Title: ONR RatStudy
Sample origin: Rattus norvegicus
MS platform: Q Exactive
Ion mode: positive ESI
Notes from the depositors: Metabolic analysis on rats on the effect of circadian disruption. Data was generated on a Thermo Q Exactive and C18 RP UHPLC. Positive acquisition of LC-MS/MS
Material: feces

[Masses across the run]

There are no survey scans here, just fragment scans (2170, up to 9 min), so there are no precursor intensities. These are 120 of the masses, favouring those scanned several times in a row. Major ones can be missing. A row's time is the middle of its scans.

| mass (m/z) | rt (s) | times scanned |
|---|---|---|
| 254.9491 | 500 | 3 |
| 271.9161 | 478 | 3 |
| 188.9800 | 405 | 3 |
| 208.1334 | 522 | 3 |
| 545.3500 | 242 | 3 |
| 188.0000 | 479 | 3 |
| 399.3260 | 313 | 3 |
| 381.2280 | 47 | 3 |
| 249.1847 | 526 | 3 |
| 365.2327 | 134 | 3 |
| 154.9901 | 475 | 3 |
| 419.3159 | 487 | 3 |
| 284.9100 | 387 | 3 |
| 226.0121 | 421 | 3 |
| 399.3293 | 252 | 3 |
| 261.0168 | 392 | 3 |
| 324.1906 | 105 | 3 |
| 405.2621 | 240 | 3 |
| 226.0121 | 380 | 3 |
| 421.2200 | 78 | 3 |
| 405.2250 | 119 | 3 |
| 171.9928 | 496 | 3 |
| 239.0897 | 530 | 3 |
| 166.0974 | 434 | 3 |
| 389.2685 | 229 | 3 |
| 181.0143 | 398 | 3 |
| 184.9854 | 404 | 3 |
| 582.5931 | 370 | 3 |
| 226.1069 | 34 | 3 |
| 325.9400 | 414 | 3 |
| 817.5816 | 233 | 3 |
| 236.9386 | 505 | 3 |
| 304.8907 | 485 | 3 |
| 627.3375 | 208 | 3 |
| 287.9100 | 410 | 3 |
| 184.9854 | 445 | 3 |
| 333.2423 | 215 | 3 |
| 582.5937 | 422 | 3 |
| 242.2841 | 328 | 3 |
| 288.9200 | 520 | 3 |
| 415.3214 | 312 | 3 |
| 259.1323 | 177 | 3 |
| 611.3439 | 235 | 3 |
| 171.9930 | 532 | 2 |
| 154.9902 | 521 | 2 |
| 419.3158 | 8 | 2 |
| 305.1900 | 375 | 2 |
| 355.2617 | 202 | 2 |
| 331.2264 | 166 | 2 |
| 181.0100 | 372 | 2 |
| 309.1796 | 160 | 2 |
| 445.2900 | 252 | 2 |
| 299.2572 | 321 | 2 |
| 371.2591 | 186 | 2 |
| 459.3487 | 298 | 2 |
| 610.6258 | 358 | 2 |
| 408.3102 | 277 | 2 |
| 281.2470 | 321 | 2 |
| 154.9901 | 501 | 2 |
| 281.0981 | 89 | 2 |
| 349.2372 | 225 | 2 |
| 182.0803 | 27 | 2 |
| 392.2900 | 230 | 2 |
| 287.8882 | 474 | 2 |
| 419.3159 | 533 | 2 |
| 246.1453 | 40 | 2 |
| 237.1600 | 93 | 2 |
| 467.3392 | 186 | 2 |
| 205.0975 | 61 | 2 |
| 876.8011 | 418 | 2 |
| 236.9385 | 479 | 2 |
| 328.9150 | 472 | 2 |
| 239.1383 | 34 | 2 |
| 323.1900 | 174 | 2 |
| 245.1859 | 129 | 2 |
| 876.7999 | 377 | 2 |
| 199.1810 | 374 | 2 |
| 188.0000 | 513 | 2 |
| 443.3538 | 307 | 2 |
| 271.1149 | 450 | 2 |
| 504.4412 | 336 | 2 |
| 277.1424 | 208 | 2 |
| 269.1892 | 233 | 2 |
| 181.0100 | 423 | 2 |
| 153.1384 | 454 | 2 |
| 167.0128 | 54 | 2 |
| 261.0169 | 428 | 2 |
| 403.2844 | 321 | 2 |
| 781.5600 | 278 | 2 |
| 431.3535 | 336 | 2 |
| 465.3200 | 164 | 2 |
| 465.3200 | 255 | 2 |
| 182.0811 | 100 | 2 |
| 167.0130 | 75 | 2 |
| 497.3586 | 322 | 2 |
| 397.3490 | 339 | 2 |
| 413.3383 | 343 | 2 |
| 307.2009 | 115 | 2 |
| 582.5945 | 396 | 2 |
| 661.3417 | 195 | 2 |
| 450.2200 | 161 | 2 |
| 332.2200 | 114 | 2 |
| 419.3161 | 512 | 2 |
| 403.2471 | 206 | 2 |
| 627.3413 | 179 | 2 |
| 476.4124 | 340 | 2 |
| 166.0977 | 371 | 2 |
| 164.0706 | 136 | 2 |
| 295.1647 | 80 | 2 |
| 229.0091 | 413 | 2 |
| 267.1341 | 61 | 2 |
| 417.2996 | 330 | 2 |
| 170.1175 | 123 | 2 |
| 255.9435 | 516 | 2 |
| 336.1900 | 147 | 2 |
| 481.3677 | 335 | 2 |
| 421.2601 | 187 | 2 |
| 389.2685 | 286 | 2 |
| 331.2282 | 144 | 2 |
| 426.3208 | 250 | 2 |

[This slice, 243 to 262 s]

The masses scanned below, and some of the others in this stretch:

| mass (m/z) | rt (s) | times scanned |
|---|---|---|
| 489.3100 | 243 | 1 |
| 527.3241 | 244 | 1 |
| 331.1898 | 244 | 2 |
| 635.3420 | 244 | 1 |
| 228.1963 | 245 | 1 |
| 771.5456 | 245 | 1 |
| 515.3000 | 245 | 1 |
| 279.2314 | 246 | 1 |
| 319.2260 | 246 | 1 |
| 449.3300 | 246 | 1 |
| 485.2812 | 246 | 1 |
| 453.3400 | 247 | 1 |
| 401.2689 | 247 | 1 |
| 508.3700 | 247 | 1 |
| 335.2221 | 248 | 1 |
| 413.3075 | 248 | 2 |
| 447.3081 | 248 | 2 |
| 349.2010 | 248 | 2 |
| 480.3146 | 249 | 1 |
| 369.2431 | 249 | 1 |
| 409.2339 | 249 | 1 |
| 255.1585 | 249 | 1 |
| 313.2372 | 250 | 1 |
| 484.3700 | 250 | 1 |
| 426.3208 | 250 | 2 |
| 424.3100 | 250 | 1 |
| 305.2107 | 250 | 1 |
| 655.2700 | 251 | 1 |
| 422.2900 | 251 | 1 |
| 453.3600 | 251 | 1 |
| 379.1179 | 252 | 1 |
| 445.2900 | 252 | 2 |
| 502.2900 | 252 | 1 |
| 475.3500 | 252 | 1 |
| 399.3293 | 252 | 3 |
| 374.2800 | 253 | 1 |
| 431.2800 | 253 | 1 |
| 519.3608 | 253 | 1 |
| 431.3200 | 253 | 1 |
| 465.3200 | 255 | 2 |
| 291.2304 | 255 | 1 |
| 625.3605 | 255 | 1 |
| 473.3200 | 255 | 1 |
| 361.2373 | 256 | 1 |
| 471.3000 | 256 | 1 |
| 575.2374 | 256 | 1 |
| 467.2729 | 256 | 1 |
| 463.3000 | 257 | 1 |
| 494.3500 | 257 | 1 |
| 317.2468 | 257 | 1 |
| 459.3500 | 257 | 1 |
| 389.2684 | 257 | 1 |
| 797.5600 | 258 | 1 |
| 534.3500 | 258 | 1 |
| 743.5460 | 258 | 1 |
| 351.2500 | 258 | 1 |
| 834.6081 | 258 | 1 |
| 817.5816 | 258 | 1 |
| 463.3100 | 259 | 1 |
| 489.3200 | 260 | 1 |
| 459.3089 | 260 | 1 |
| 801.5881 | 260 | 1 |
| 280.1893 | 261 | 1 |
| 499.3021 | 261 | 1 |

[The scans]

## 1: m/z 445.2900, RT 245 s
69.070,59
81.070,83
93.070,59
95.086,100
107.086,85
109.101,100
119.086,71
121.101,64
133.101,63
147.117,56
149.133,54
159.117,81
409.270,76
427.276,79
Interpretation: Mass differences fit 2 H2O to 409.270. Formula candidates: C22H41N2O7+, score 0.58. The first would be C22H40N2O7 as [M+H]+. Assuming C22H41N2O7+: assigned product ions: 409.270 C22H37N2O5+, 159.117 C12H15+, 149.133 C11H17+, 147.117 C11H15+, 119.086 C9H11+, 109.101 C8H13+, 107.086 C8H11+, 95.086 C7H11+, 93.070 C7H9+, 81.070 C6H9+, 69.070 C5H9+.

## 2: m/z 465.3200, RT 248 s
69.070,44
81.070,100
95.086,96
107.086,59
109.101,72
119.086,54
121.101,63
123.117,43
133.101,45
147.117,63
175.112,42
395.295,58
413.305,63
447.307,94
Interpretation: Ion formula C27H45O6+; adduct and structure open. Likely class: Steroids and steroid derivatives. This scan alone may not settle the call.
Peak formulas, by exact mass: 69.070: C5H9+ | 81.070: C6H9+ | 95.086: C7H11+ | 107.086: C8H11+ | 109.101: C8H13+ | 119.086: C9H11+ | 123.117: C9H15+ | 147.117: C11H15+ | 175.112: C12H15O+

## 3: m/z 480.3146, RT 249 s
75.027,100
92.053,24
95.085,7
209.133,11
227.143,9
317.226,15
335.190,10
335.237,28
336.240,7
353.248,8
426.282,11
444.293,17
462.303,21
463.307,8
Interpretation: [M+H]+ of C27H45NO4S; a weak lead is CSCCNC(=O)CCC(C)C1CCC2C3C(=O)CC4CC(O)CCC4(C)C3CC(O)C12C or something close to it. Likely class: Steroids and steroid derivatives.
Ranked candidates for C27H45NO4S [M+H]+: 0.32 CSCCNC(=O)CCC(C)C1CCC2C3C(=O)CC4CC(O)CCC4(C)C3CC(O)C12C | 0.68 not listed
Peak formulas, by exact mass: 75.027: C3H7S+ | 92.053: C3H10NS+ | 95.085: C7H11+ | 209.133: C16H17+ | 227.143: C16H19O+ | 317.226: C24H29+ | 335.237: C24H31O+ | 353.248: C24H33O2+ | 426.282: C27H40NOS+ (loss of 3 H2O) | 444.293: C27H42NO2S+ (loss of 2 H2O) | 462.303: C27H44NO3S+ (loss of H2O)

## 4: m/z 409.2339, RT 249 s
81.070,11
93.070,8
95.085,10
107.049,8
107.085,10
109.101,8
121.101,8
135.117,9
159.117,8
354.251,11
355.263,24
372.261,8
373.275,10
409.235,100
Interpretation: Ion C24H34NaO4+, likely [M+Na]+ of C24H34O4; structure open. Likely class: Steroids and steroid derivatives. Another ion of the same compound would help confirm this.
Peak formulas, by exact mass: 81.070: C6H9+ | 93.070: C7H9+ | 95.085: C7H11+ | 107.049: C7H7O+ | 107.085: C8H11+ | 109.101: C8H13+ | 135.117: C10H15+ | 159.117: C12H15+ | 409.235: C24H34NaO4+ (precursor)

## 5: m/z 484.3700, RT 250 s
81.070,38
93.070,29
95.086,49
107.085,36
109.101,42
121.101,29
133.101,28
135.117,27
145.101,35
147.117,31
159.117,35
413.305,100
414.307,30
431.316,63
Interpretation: Fragments with one fitting formula: 159.117 C12H15+, 147.117 C11H15+, 145.101 C11H13+, 135.117 C10H15+, 109.101 C8H13+, 107.085 C8H11+, 95.086 C7H11+, 93.070 C7H9+, 81.070 C6H9+.

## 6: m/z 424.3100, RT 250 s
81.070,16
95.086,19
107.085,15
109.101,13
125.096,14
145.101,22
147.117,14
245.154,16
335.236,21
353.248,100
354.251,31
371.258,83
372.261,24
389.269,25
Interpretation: Fragments with one fitting formula: 147.117 C11H15+, 145.101 C11H13+, 109.101 C8H13+, 107.085 C8H11+, 95.086 C7H11+, 81.070 C6H9+.

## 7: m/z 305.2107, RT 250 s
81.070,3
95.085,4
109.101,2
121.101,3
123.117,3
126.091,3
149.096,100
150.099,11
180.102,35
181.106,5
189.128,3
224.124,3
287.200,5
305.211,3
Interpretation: Ion formula C19H29O3+; adduct and structure open.
Peak formulas, by exact mass: 95.085: C7H11+ | 149.096: C10H13O+ | 287.200: C19H27O2+ (loss of H2O) | 305.211: C19H29O3+ (precursor)

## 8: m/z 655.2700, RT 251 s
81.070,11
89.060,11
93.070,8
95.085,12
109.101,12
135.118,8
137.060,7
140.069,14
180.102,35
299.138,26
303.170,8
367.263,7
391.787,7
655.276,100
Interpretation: Fragments with one fitting formula: 135.118 C10H15+, 109.101 C8H13+, 95.085 C7H11+, 93.070 C7H9+, 89.060 C4H9O2+, 81.070 C6H9+. Possible markers: 89.060 (polyethylene glycol unit).

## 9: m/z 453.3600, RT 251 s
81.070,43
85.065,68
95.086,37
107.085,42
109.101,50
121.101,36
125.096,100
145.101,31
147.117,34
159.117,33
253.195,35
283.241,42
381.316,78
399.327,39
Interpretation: [M+H]+ of C27H48O5; a weak lead is 5beta-Bufol, CC(CCCC(C)(O)CO)C1CCC2C3C(O)CC4CC(O)CCC4(C)C3CC(O)C12C or something close to it. Likely class: Steroids and steroid derivatives.
Peak formulas, by exact mass: 81.070: C6H9+ | 85.065: C5H9O+ | 95.086: C7H11+ | 107.085: C8H11+ | 109.101: C8H13+ | 125.096: C8H13O+ | 145.101: C11H13+ | 147.117: C11H15+ | 159.117: C12H15+ | 381.316: C27H41O+ | 399.327: C27H43O2+ (loss of 3 H2O)

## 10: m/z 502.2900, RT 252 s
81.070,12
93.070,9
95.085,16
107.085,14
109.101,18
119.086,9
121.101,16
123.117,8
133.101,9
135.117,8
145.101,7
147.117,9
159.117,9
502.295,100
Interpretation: Fragments with one fitting formula: 159.117 C12H15+, 147.117 C11H15+, 145.101 C11H13+, 135.117 C10H15+, 123.117 C9H15+, 119.086 C9H11+, 109.101 C8H13+, 107.085 C8H11+, 95.085 C7H11+, 93.070 C7H9+, 81.070 C6H9+. Formula candidates: C25H45NO7P+, score 0.13.

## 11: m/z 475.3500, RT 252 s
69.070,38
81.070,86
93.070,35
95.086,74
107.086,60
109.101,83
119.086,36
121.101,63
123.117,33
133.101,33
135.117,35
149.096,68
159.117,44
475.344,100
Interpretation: Fragments with one fitting formula: 159.117 C12H15+, 135.117 C10H15+, 123.117 C9H15+, 119.086 C9H11+, 109.101 C8H13+, 107.086 C8H11+, 95.086 C7H11+, 93.070 C7H9+, 81.070 C6H9+, 69.070 C5H9+. Formula candidates: C28H47N2O4+, score 0.09.

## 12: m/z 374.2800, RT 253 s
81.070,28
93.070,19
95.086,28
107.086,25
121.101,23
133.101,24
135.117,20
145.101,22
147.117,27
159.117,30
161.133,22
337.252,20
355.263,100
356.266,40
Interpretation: Fragments with one fitting formula: 161.133 C12H17+, 159.117 C12H15+, 147.117 C11H15+, 145.101 C11H13+, 135.117 C10H15+, 107.086 C8H11+, 95.086 C7H11+, 93.070 C7H9+, 81.070 C6H9+.

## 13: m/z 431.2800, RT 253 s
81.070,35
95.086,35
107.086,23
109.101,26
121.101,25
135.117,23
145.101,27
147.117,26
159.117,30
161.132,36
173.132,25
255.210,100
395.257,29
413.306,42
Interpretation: Ion formula C24H40NaO5+; adduct and structure open. Likely class: Steroids and steroid derivatives.
Peak formulas, by exact mass: 81.070: C6H9+ | 95.086: C7H11+ | 107.086: C8H11+ | 109.101: C8H13+ | 135.117: C10H15+ | 145.101: C11H13+ | 147.117: C11H15+ | 159.117: C12H15+ | 161.132: C12H17+ | 173.132: C13H17+ | 255.210: C19H27+

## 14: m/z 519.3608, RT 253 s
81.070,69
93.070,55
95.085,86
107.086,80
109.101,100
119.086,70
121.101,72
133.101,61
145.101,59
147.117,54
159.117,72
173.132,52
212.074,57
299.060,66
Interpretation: Best ion formula, uncertain: C29H52NaO6+. This scan alone may not settle the call.
Peak formulas, by exact mass: 81.070: C6H9+ | 93.070: C7H9+ | 95.085: C7H11+ | 107.086: C8H11+ | 109.101: C8H13+ | 119.086: C9H11+ | 145.101: C11H13+ | 147.117: C11H15+ | 159.117: C12H15+ | 173.132: C13H17+

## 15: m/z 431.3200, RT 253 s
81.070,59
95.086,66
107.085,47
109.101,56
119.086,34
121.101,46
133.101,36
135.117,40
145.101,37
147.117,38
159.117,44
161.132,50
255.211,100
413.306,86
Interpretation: Fragments with one fitting formula: 161.132 C12H17+, 159.117 C12H15+, 147.117 C11H15+, 145.101 C11H13+, 135.117 C10H15+, 119.086 C9H11+, 109.101 C8H13+, 107.085 C8H11+, 95.086 C7H11+, 81.070 C6H9+. Formula candidates: C24H47O4S+, score 0.15.

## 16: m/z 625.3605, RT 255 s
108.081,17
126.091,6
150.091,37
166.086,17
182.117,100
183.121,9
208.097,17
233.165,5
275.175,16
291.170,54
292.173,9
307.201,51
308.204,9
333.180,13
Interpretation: Best ion formula, uncertain: C34H49N4O7+.
Peak formulas, by exact mass: 108.081: C7H10N+ | 126.091: C7H12NO+ | 150.091: C9H12NO+ | 166.086: C9H12NO2+ | 182.117: C10H16NO2+ | 208.097: C11H14NO3+ | 233.165: C14H21N2O+ | 275.175: C16H23N2O2+ | 291.170: C16H23N2O3+ | 307.201: C17H27N2O3+ | 333.180: C18H25N2O4+

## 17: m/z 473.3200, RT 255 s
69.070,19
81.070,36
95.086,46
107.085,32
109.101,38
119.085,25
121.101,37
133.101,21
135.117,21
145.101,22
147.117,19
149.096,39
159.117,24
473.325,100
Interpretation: Best ion formula, uncertain: C27H46NaO5+. This scan alone may not settle the call.
Peak formulas, by exact mass: 69.070: C5H9+ | 81.070: C6H9+ | 95.086: C7H11+ | 107.085: C8H11+ | 109.101: C8H13+ | 119.085: C9H11+ | 135.117: C10H15+ | 145.101: C11H13+ | 147.117: C11H15+ | 149.096: C10H13O+ | 159.117: C12H15+ | 473.325: C27H46NaO5+ (precursor)

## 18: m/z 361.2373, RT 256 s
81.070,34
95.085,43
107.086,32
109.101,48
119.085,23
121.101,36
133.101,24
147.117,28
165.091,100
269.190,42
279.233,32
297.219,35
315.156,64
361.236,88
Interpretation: Ion C22H33O4+, likely [M+H]+ of C22H32O4; structure open.
Ranked candidates for C22H32O4 [M+H]+: 0.05 CCOC(=O)C1(C)CCCC2(C)C1CCC13CC(C)(CCC12)C(=O)C3=O | 0.05 9alpha-hydroxy-3-oxo-23,24-bisnorchol-4-en-22-oate, CC(C(=O)O)C1CCC2C3CCC4=CC(=O)CCC4(C)C3(O)CCC12C | 0.04 CC(C(=O)O)C1CCC2C3CCC4CC5CCC4(C)C3(O5)C(=O)CC12C | 0.03 CC(C(=O)O)C1CCC2C3C(=O)C=C4CC(O)CCC4(C)C3CCC12C (in silico) | 0.83 not listed
Peak formulas, by exact mass: 81.070: C6H9+ | 95.085: C7H11+ | 107.086: C8H11+ | 109.101: C8H13+ | 119.085: C9H11+ | 147.117: C11H15+ | 165.091: C10H13O2+ | 269.190: C19H25O+ (loss of C3H8O3) | 279.233: C18H31O2+ (loss of C4H2O2) | 297.219: C21H29O+ (loss of CH2O2 + H2O) | 361.236: C22H33O4+ (precursor)

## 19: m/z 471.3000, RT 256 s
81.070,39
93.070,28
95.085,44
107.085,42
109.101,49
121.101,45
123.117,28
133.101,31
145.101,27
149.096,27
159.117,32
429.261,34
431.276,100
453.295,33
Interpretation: Fragments with one fitting formula: 159.117 C12H15+, 145.101 C11H13+, 123.117 C9H15+, 109.101 C8H13+, 107.085 C8H11+, 95.085 C7H11+, 93.070 C7H9+, 81.070 C6H9+.

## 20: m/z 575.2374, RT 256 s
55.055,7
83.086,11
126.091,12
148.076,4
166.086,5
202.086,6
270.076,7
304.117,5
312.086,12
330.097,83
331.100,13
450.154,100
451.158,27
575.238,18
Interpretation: Fragments with one fitting formula: 83.086 C6H11+, 55.055 C4H7+.

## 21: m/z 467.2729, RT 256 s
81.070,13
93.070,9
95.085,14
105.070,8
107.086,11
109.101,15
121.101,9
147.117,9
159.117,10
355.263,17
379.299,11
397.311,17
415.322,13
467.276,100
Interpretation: Fragments with one fitting formula: 159.117 C12H15+, 147.117 C11H15+, 109.101 C8H13+, 107.086 C8H11+, 105.070 C8H9+, 95.085 C7H11+, 93.070 C7H9+, 81.070 C6H9+.

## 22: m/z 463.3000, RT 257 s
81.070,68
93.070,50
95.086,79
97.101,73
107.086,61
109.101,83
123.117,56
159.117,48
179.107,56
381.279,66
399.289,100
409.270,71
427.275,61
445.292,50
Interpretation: Mass differences fit H2O to 445.292, 3 H2O to 409.270. Fragments with one fitting formula: 159.117 C12H15+, 123.117 C9H15+, 109.101 C8H13+, 107.086 C8H11+, 97.101 C7H13+, 95.086 C7H11+, 93.070 C7H9+, 81.070 C6H9+. Formula candidates: C26H43N2O3S+, score 0.23.

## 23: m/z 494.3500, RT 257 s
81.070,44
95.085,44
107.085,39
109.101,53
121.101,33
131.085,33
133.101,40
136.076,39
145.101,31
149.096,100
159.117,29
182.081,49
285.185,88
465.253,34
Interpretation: Best ion formula, uncertain: C28H48NO6+. Another ion of the same compound would help confirm this.
Peak formulas, by exact mass: 81.070: C6H9+ | 95.085: C7H11+ | 107.085: C8H11+ | 109.101: C8H13+ | 131.085: C10H11+ | 145.101: C11H13+ | 149.096: C10H13O+ | 159.117: C12H15+ | 182.081: C9H12NO3+

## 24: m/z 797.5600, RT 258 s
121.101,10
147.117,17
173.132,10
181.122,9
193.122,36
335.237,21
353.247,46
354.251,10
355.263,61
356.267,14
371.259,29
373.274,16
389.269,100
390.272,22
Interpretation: Fragments with one fitting formula: 173.132 C13H17+, 147.117 C11H15+.

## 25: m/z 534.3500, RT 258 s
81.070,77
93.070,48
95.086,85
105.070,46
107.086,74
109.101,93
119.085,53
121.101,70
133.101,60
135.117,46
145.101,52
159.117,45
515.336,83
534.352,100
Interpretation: Fragments with one fitting formula: 159.117 C12H15+, 145.101 C11H13+, 135.117 C10H15+, 119.085 C9H11+, 109.101 C8H13+, 107.086 C8H11+, 105.070 C8H9+, 95.086 C7H11+, 93.070 C7H9+, 81.070 C6H9+.

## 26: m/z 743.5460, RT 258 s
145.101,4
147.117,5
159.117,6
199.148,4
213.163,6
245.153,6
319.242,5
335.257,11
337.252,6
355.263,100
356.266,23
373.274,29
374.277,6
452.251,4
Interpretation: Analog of *OC1CCC2(C)C(C1)CC(O)C1C2CC(O)C2(C)C(C(C)CCC(=O)O)CCC12 with * = one 19:2 acyl chain; mass difference +58.0055, +C2H2O2. (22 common, 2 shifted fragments) Ion C45H75O8+, neutral C45H74O8. Treat the relationship as a lead only.
Peak formulas, by exact mass: 145.101: C11H13+ | 147.117: C11H15+ | 159.117: C12H15+ | 199.148: C15H19+ | 213.163: C16H21+ | 245.153: C16H21O2+ | 319.242: C24H31+ | 335.257: C21H35O3+ | 337.252: C24H33O+ | 355.263: C24H35O2+ | 373.274: C24H37O3+

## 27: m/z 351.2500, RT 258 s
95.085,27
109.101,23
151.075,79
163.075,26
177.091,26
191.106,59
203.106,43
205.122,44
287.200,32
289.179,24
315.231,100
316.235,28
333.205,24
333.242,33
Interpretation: Ion C21H35O4+, likely [M+H]+ of C21H34O4; structure open.
Peak formulas, by exact mass: 95.085: C7H11+ | 109.101: C8H13+ | 151.075: C9H11O2+ | 163.075: C10H11O2+ | 177.091: C11H13O2+ | 191.106: C12H15O2+ | 205.122: C13H17O2+ | 287.200: C19H27O2+ | 289.179: C18H25O3+ | 315.231: C21H31O2+ (loss of 2 H2O) | 333.242: C21H33O3+ (loss of H2O)

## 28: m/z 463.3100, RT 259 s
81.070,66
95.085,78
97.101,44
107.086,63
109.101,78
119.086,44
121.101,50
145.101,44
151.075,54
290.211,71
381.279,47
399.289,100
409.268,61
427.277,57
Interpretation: Fragments with one fitting formula: 145.101 C11H13+, 119.086 C9H11+, 109.101 C8H13+, 107.086 C8H11+, 97.101 C7H13+, 95.085 C7H11+, 81.070 C6H9+.

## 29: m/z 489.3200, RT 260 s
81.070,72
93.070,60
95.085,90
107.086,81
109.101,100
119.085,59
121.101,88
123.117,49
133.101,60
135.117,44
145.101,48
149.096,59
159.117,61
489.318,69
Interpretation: Ion C27H46NaO6+, likely [M+Na]+ of C27H46O6; structure open.
Peak formulas, by exact mass: 81.070: C6H9+ | 93.070: C7H9+ | 95.085: C7H11+ | 107.086: C8H11+ | 109.101: C8H13+ | 119.085: C9H11+ | 123.117: C9H15+ | 135.117: C10H15+ | 145.101: C11H13+ | 149.096: C10H13O+ | 159.117: C12H15+ | 489.318: C27H46NaO6+ (precursor)

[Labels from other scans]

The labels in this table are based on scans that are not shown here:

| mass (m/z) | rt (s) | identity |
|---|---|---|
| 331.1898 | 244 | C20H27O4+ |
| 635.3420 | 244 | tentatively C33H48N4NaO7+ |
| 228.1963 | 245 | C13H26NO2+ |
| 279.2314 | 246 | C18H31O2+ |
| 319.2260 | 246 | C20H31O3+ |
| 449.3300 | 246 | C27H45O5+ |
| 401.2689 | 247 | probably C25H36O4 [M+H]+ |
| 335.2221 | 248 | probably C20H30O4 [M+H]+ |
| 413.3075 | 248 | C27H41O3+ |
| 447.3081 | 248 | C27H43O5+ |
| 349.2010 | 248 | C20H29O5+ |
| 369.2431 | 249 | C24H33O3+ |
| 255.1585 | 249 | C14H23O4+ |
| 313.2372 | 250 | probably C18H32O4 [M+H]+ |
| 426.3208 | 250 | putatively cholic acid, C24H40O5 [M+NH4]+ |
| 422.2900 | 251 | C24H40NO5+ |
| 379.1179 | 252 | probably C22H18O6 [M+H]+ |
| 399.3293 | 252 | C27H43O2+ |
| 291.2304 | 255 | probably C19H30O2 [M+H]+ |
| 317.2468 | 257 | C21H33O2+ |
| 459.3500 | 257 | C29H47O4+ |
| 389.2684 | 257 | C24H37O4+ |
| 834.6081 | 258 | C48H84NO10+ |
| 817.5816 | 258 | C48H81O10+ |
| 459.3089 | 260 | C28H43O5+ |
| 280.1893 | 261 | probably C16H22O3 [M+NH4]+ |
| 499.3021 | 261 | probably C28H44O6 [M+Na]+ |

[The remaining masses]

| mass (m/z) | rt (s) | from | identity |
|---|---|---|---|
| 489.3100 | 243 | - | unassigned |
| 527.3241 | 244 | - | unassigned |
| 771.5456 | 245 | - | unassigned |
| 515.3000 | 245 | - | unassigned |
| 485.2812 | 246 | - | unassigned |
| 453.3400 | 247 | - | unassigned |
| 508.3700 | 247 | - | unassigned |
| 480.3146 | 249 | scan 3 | tentatively CSCCNC(=O)CCC(C)C1CCC2C3C(=O)CC4CC(O)CCC4(C)C3CC(O)C12C or an isomer, C27H45NO4S [M+H]+ |
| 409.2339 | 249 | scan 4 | probably C24H34O4 [M+Na]+ |
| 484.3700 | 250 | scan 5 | unassigned |
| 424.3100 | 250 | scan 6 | unassigned |
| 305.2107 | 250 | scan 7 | C19H29O3+ |
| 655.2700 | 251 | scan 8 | unassigned |
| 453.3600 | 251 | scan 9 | tentatively 5beta-Bufol or an isomer, C27H48O5 [M+H]+ |
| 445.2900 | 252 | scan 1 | unassigned |
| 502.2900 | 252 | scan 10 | unassigned |
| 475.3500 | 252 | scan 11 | unassigned |
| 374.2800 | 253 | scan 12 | unassigned |
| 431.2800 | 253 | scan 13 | C24H40NaO5+ |
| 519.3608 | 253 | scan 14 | tentatively C29H52NaO6+ |
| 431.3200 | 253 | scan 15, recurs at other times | unassigned (perhaps background, or a peak's tail) |
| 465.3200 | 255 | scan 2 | probably C27H45O6+ |
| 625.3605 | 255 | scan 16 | tentatively C34H49N4O7+ |
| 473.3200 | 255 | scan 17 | tentatively C27H46NaO5+ |
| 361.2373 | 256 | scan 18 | probably C22H32O4 [M+H]+ |
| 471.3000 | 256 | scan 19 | unassigned |
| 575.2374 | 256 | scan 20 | unassigned |
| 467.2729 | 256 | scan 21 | unassigned |
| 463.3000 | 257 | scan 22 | unassigned |
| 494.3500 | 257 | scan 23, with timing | probably [M+NH4]+ of the molecule that gives 499.3021 (C28H44O6) |
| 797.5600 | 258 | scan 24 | unassigned |
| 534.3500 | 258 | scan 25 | unassigned |
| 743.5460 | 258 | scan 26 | C45H75O8+ |
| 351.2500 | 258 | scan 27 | probably C21H34O4 [M+H]+ |
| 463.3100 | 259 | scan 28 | unassigned |
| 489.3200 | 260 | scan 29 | probably C27H46O6 [M+Na]+ |
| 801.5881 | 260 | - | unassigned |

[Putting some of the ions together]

- At 261 s, 2 masses probably come from one molecule, C28H44O6: 499.3021 [M+Na]+ and 494.3500 [M+NH4]+.